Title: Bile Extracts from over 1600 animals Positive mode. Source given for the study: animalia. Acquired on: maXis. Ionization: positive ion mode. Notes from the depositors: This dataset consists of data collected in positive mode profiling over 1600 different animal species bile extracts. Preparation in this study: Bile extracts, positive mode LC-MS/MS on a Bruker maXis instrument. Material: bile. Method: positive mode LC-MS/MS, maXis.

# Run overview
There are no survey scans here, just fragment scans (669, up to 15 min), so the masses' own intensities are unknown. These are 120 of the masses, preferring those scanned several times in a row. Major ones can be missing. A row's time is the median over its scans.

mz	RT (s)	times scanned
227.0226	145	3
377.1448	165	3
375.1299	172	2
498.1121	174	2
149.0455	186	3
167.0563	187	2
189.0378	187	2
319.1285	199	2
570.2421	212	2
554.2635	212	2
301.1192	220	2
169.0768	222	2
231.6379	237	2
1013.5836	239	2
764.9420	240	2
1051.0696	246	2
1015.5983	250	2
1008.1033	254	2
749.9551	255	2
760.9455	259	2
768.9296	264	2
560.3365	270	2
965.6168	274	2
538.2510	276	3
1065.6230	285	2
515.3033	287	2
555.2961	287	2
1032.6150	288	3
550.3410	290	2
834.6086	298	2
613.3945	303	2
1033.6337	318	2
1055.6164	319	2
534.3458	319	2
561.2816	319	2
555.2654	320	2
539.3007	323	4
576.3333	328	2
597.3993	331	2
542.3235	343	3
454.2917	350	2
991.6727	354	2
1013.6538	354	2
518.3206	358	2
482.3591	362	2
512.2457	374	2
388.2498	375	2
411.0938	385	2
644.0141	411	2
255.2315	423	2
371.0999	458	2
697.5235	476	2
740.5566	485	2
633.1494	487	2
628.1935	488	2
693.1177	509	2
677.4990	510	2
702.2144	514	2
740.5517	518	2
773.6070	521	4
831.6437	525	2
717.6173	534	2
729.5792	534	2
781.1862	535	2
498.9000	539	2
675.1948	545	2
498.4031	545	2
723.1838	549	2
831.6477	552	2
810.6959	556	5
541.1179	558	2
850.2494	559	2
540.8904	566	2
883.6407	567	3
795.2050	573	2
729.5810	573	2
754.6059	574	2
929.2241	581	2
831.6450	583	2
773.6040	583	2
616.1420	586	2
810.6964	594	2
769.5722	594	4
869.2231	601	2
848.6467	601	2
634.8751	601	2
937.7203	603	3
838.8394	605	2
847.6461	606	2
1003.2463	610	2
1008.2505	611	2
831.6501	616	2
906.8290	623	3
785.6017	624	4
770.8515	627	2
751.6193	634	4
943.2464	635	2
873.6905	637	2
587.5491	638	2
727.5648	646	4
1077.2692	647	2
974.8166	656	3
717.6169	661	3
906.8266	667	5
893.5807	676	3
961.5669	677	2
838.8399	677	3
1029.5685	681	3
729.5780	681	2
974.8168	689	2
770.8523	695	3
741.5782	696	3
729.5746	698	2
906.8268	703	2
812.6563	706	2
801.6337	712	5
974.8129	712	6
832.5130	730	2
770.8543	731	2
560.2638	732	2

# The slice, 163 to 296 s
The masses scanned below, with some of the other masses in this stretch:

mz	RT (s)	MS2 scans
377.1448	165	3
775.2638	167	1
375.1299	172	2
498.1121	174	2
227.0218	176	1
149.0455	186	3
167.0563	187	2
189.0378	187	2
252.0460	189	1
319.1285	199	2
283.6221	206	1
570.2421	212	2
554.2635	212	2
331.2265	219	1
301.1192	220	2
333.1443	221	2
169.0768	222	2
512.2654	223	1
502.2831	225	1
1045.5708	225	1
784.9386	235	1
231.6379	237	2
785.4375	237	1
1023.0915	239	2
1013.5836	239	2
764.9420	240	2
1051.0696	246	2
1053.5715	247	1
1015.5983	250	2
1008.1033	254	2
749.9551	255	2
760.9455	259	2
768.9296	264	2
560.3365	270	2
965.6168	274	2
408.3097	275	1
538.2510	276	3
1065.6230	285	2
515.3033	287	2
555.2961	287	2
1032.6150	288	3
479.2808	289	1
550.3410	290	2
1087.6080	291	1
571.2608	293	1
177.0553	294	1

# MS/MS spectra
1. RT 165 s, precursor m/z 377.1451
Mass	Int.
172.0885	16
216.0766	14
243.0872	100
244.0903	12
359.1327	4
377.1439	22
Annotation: Tentative: Riboflavin (C17H20N4O6, [M+H]+), Cc1cc2nc3c(=O)[nH]c(=O)nc-3n(CC(O)C(O)C(O)CO)c2cc1C, or a close isomer.
Peaks: 172.0885 C12H12O+•; 377.1439 C17H21N4O6+ precursor

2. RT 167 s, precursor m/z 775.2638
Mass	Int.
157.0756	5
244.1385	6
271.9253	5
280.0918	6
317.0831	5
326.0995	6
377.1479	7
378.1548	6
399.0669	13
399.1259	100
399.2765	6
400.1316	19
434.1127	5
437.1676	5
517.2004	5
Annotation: Appears at about the same time as scan 1, and the two masses fit one molecule, C17H20N4O6, as [M+H]+ there and [2M+Na]+ here. So this ion is probably C34H40N8NaO12+.
Peaks: 157.0756 C10H9N2+; 244.1385 C7H19N5NaO3+

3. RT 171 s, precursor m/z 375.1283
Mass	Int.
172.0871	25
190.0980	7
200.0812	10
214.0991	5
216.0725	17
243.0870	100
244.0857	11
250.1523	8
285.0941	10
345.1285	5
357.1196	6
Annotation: Likely formula C17H18N4O6 ([M+H]+, ion C17H19N4O6+). (p = 0.93). Likely class: Pteridines and derivatives.
Peaks: 172.0871 C10H10N3+; 190.0980 C10H12N3O+ loss of C7H7NO5; 200.0812 C11H10N3O+ loss of C6H9NO5; 357.1196 C17H17N4O5+ loss of H2O
Chance of each structure for C17H18N4O6 [M+H]+: Cc1cc2nc3c(=O)[nH]c(=O)nc-3n(CC(O)C(O)C(=O)CO)c2cc1C, p=27%; Cc1cc2nc3c(=O)[nH]c(=O)nc-3n(CC3OC(O)C(O)C3O)c2cc1C, p=6%; other, p=67%

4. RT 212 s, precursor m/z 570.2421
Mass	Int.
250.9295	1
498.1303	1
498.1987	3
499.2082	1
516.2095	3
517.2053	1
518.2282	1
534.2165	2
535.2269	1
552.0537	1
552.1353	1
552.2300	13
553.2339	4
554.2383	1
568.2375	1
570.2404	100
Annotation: Ion C31H30F2N7O2+; neutral C31H29F2N7O2, RDBE 20; structure open.
Peaks: 516.2095 C28H26F2N6O2+•; 518.2282 C30H28N7O2+ loss of CH2F2; 534.2165 C31H27FN6O2+•; 535.2269 C31H28FN6O2+ loss of H2FN; 552.2300 C31H28F2N7O+ loss of H2O

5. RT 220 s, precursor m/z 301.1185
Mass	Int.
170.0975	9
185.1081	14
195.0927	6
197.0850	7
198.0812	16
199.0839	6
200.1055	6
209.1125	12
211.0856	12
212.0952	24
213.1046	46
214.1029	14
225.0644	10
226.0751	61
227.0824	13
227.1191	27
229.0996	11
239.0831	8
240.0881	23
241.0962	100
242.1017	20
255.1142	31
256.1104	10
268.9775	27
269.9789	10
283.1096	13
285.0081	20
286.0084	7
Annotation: Ion formula C16H17N2O4+; adduct and structure open. A better scan would help confirm this.

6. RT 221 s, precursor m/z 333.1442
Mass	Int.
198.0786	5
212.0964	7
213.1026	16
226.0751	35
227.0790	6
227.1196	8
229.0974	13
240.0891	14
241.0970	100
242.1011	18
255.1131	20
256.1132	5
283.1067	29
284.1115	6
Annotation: Likely formula C17H20N2O5 ([M+H]+, ion C17H21N2O5+). (p = 0.94).
Peaks: 213.1026 C13H13N2O+ loss of C4H8O4; 229.0974 C13H13N2O2+ loss of C4H8O3; 240.0891 C14H12N2O2+•; 241.0970 C14H13N2O2+ loss of C3H8O3; 255.1131 C15H15N2O2+ loss of C2H6O3; 283.1067 C16H15N2O3+

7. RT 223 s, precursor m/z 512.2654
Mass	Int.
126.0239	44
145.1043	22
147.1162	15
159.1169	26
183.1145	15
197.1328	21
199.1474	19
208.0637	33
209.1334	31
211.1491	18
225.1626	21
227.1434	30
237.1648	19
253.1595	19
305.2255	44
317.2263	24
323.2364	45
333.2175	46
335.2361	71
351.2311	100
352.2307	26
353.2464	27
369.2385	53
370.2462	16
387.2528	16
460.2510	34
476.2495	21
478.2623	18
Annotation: Likely formula C26H41NO7S ([M+H]+, ion C26H42NO7S+). (p = 0.74).
Peaks: 145.1043 C8H17S+; 147.1162 C11H15+; 159.1169 C12H15+; 197.1328 C15H17+; 199.1474 C15H19+; 208.0637 C7H14NO4S+; 209.1334 C16H17+; 211.1491 C16H19+; 227.1434 C16H19O+; 253.1595 C18H21O+; 305.2255 C23H29+; 317.2263 C24H29+; 323.2364 C23H31O+; 335.2361 C24H31O+; 351.2311 C24H31O2+; 352.2307 C20H34NO2S+ loss of C6H8O5; 353.2464 C24H33O2+; 387.2528 C24H35O4+ loss of C2H7NO3S
Chance of each structure for C26H41NO7S [M+H]+: CC(CCC(=O)NCCS(=O)(=O)O)C1CCC2C3C(=O)CC4CC(O)CCC4(C)C3CC(=O)C12C (in silico), p=13%; other, p=87%

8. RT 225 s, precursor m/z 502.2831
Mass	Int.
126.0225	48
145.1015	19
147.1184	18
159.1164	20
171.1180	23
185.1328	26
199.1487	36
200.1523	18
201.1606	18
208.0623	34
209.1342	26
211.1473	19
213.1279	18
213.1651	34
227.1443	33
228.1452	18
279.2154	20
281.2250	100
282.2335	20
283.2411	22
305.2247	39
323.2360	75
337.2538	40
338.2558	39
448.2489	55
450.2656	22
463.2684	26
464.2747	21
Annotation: Ion formula C25H44NO7S+; adduct and structure open.

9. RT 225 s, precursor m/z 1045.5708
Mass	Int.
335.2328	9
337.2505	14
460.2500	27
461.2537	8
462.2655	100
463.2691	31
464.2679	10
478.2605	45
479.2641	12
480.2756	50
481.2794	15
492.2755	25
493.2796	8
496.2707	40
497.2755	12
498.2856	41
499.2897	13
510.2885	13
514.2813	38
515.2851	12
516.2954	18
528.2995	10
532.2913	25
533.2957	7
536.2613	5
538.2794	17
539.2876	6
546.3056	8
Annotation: Best ion formula, uncertain: C52H89N2O15S2+. This ion alone may not settle the call. (p = 0.57).
Peaks: 335.2328 C19H31N2O3+; 337.2505 C16H37N2O3S+; 510.2885 C27H44NO6S+

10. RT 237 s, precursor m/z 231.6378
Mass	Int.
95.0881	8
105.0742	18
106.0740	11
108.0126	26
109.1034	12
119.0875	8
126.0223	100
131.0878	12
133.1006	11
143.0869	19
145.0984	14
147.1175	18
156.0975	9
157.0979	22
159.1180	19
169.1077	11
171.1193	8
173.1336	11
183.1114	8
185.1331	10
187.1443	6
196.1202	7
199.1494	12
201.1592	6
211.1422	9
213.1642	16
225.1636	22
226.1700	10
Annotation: Unassigned.

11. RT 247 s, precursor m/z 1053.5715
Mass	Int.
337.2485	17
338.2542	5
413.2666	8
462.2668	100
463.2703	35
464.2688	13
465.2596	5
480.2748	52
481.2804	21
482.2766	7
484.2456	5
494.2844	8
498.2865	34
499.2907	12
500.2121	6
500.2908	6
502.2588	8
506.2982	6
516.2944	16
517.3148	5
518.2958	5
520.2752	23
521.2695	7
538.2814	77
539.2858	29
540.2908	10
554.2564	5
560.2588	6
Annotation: Ion formula C52H90N2NaO14S2+; adduct and structure open. (p = 1.00). Likely class: Steroids and steroid derivatives.
Peaks: 337.2485 C19H33N2O3+

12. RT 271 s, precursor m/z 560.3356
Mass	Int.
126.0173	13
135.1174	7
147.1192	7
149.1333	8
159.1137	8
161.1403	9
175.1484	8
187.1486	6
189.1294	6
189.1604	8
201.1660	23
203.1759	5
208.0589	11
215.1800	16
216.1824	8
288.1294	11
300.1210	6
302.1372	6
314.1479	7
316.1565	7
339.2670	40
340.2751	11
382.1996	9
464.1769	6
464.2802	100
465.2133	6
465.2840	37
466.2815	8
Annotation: Fragments with one fitting formula: 161.1403 C6H17N4O+, 135.1174 C10H15+.

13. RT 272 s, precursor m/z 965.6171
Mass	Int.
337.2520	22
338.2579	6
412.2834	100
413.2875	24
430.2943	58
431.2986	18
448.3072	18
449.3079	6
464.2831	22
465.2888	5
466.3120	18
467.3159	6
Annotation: Likely formula C27H46O5S ([2M+H]+, ion C54H93O10S2+). This ion alone may not settle the call. (p = 0.73).
Peaks: 337.2520 C24H33O+

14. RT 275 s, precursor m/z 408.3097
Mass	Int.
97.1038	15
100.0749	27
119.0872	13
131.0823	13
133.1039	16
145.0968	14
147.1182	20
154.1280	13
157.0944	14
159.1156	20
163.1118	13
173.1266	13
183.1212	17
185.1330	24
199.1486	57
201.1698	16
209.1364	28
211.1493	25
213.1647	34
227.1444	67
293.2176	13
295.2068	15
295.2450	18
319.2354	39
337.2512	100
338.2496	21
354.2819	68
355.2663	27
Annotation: Likely formula C24H41NO4 ([M+H]+, ion C24H42NO4+).

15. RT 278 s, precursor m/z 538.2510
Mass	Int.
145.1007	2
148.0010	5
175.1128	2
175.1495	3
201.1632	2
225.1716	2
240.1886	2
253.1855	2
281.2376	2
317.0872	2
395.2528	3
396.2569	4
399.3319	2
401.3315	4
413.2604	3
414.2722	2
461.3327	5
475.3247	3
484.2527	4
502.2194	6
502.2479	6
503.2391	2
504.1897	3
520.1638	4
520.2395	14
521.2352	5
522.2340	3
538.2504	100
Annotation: Fragments with one fitting formula: 145.1007 C11H13+.

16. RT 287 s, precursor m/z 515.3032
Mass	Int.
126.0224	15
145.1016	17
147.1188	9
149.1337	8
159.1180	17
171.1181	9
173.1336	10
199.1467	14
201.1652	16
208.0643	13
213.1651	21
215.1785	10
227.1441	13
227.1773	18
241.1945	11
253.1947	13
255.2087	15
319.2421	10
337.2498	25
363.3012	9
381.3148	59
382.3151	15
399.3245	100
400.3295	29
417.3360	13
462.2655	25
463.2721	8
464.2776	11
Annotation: Ion formula C27H47O7S+; adduct and structure open. A better scan would help confirm this.

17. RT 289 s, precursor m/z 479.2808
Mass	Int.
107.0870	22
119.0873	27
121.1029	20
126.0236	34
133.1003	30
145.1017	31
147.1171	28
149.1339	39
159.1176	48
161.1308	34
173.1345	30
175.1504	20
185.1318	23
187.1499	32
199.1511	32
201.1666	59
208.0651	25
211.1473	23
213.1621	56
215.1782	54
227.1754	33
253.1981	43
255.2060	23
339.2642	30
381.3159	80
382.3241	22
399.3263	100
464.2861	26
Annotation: Best ion formula, uncertain: C27H43O5S+. This ion alone may not settle the call.

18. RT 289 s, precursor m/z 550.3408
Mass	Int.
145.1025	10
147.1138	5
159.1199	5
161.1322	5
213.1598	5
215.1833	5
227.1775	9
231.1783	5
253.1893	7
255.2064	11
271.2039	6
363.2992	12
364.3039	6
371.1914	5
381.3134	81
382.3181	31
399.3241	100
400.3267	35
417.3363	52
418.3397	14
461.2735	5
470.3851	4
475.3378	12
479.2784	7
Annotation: Ion formula C27H52NO8S+; adduct and structure open. A better scan would help confirm this.

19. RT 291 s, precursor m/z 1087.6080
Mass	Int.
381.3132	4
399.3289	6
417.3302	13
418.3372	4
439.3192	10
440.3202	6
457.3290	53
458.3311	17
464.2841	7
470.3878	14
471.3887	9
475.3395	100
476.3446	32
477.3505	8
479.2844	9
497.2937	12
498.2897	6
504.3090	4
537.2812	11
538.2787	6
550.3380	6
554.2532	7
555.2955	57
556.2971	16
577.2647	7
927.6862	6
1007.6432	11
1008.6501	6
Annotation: Ion formula C54H96NaO16S2+; adduct and structure open. (p = 0.97). Likely class: Steroids and steroid derivatives.
Peaks: 381.3132 C25H42NaO+; 399.3289 C24H47O2S+; 457.3290 C27H46NaO4+; 471.3887 C28H55O3S+; 1007.6432 C54H96NaO13S+ loss of SO3

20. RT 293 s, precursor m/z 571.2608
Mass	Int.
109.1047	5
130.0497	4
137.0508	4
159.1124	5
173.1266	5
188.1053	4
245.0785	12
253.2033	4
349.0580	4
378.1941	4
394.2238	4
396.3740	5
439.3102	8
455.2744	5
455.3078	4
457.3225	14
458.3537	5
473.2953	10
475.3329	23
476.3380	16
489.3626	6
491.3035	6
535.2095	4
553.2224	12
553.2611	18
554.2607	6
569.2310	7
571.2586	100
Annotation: Losses from the precursor: SO3 to 491.3035. Fragments with one fitting formula: 130.0497 C5H8NO3+.

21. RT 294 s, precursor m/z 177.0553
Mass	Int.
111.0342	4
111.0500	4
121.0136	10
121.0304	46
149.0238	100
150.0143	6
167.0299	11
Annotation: Best ion formula, uncertain: C10H9O3+. A better scan would help confirm this. (p = 0.86).
Peaks: 149.0238 C8H5O3+ loss of C2H4
Chance of each structure for C10H10O4 [M+H-H2O]+: Monoethyl phthalate, CCOC(=O)c1ccccc1C(=O)O, p=48%; other, p=52%

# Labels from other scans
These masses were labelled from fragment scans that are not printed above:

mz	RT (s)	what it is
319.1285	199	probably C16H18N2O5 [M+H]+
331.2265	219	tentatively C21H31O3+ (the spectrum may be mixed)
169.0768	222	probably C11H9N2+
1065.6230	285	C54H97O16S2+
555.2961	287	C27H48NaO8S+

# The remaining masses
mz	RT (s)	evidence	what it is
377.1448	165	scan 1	tentatively Riboflavin or an isomer, C17H20N4O6 [M+H]+
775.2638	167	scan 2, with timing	probably [2M+Na]+ of the molecule that gives 377.1448 (tentatively Riboflavin or an isomer)
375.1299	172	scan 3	probably C17H18N4O6 [M+H]+
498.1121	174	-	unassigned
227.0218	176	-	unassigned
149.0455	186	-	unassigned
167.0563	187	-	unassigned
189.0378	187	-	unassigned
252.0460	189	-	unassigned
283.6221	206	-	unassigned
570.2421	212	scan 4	C31H30F2N7O2+
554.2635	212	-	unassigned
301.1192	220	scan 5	probably C16H17N2O4+
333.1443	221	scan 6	probably C17H20N2O5 [M+H]+
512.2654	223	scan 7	probably C26H41NO7S [M+H]+
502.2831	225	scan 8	probably C25H44NO7S+
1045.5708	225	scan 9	tentatively C52H89N2O15S2+
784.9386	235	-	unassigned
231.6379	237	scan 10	unassigned
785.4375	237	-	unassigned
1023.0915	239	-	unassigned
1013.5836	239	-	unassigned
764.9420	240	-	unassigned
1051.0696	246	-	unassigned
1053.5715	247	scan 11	C52H90N2NaO14S2+
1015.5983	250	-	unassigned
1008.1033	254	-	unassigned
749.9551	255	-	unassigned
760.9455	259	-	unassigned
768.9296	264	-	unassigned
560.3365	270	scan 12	unassigned
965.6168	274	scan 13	probably C27H46O5S [2M+H]+
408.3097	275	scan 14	probably C24H41NO4 [M+H]+
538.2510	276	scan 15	unassigned
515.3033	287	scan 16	probably C27H47O7S+
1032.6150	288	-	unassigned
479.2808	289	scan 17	tentatively C27H43O5S+
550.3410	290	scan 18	probably C27H52NO8S+
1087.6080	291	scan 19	C54H96NaO16S2+
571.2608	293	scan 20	unassigned
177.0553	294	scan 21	tentatively C10H9O3+

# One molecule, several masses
- At 165 s, 2 masses probably come from one molecule, tentatively Riboflavin or an isomer (C17H20N4O6): 377.1448 [M+H]+ and 775.2638 [2M+Na]+.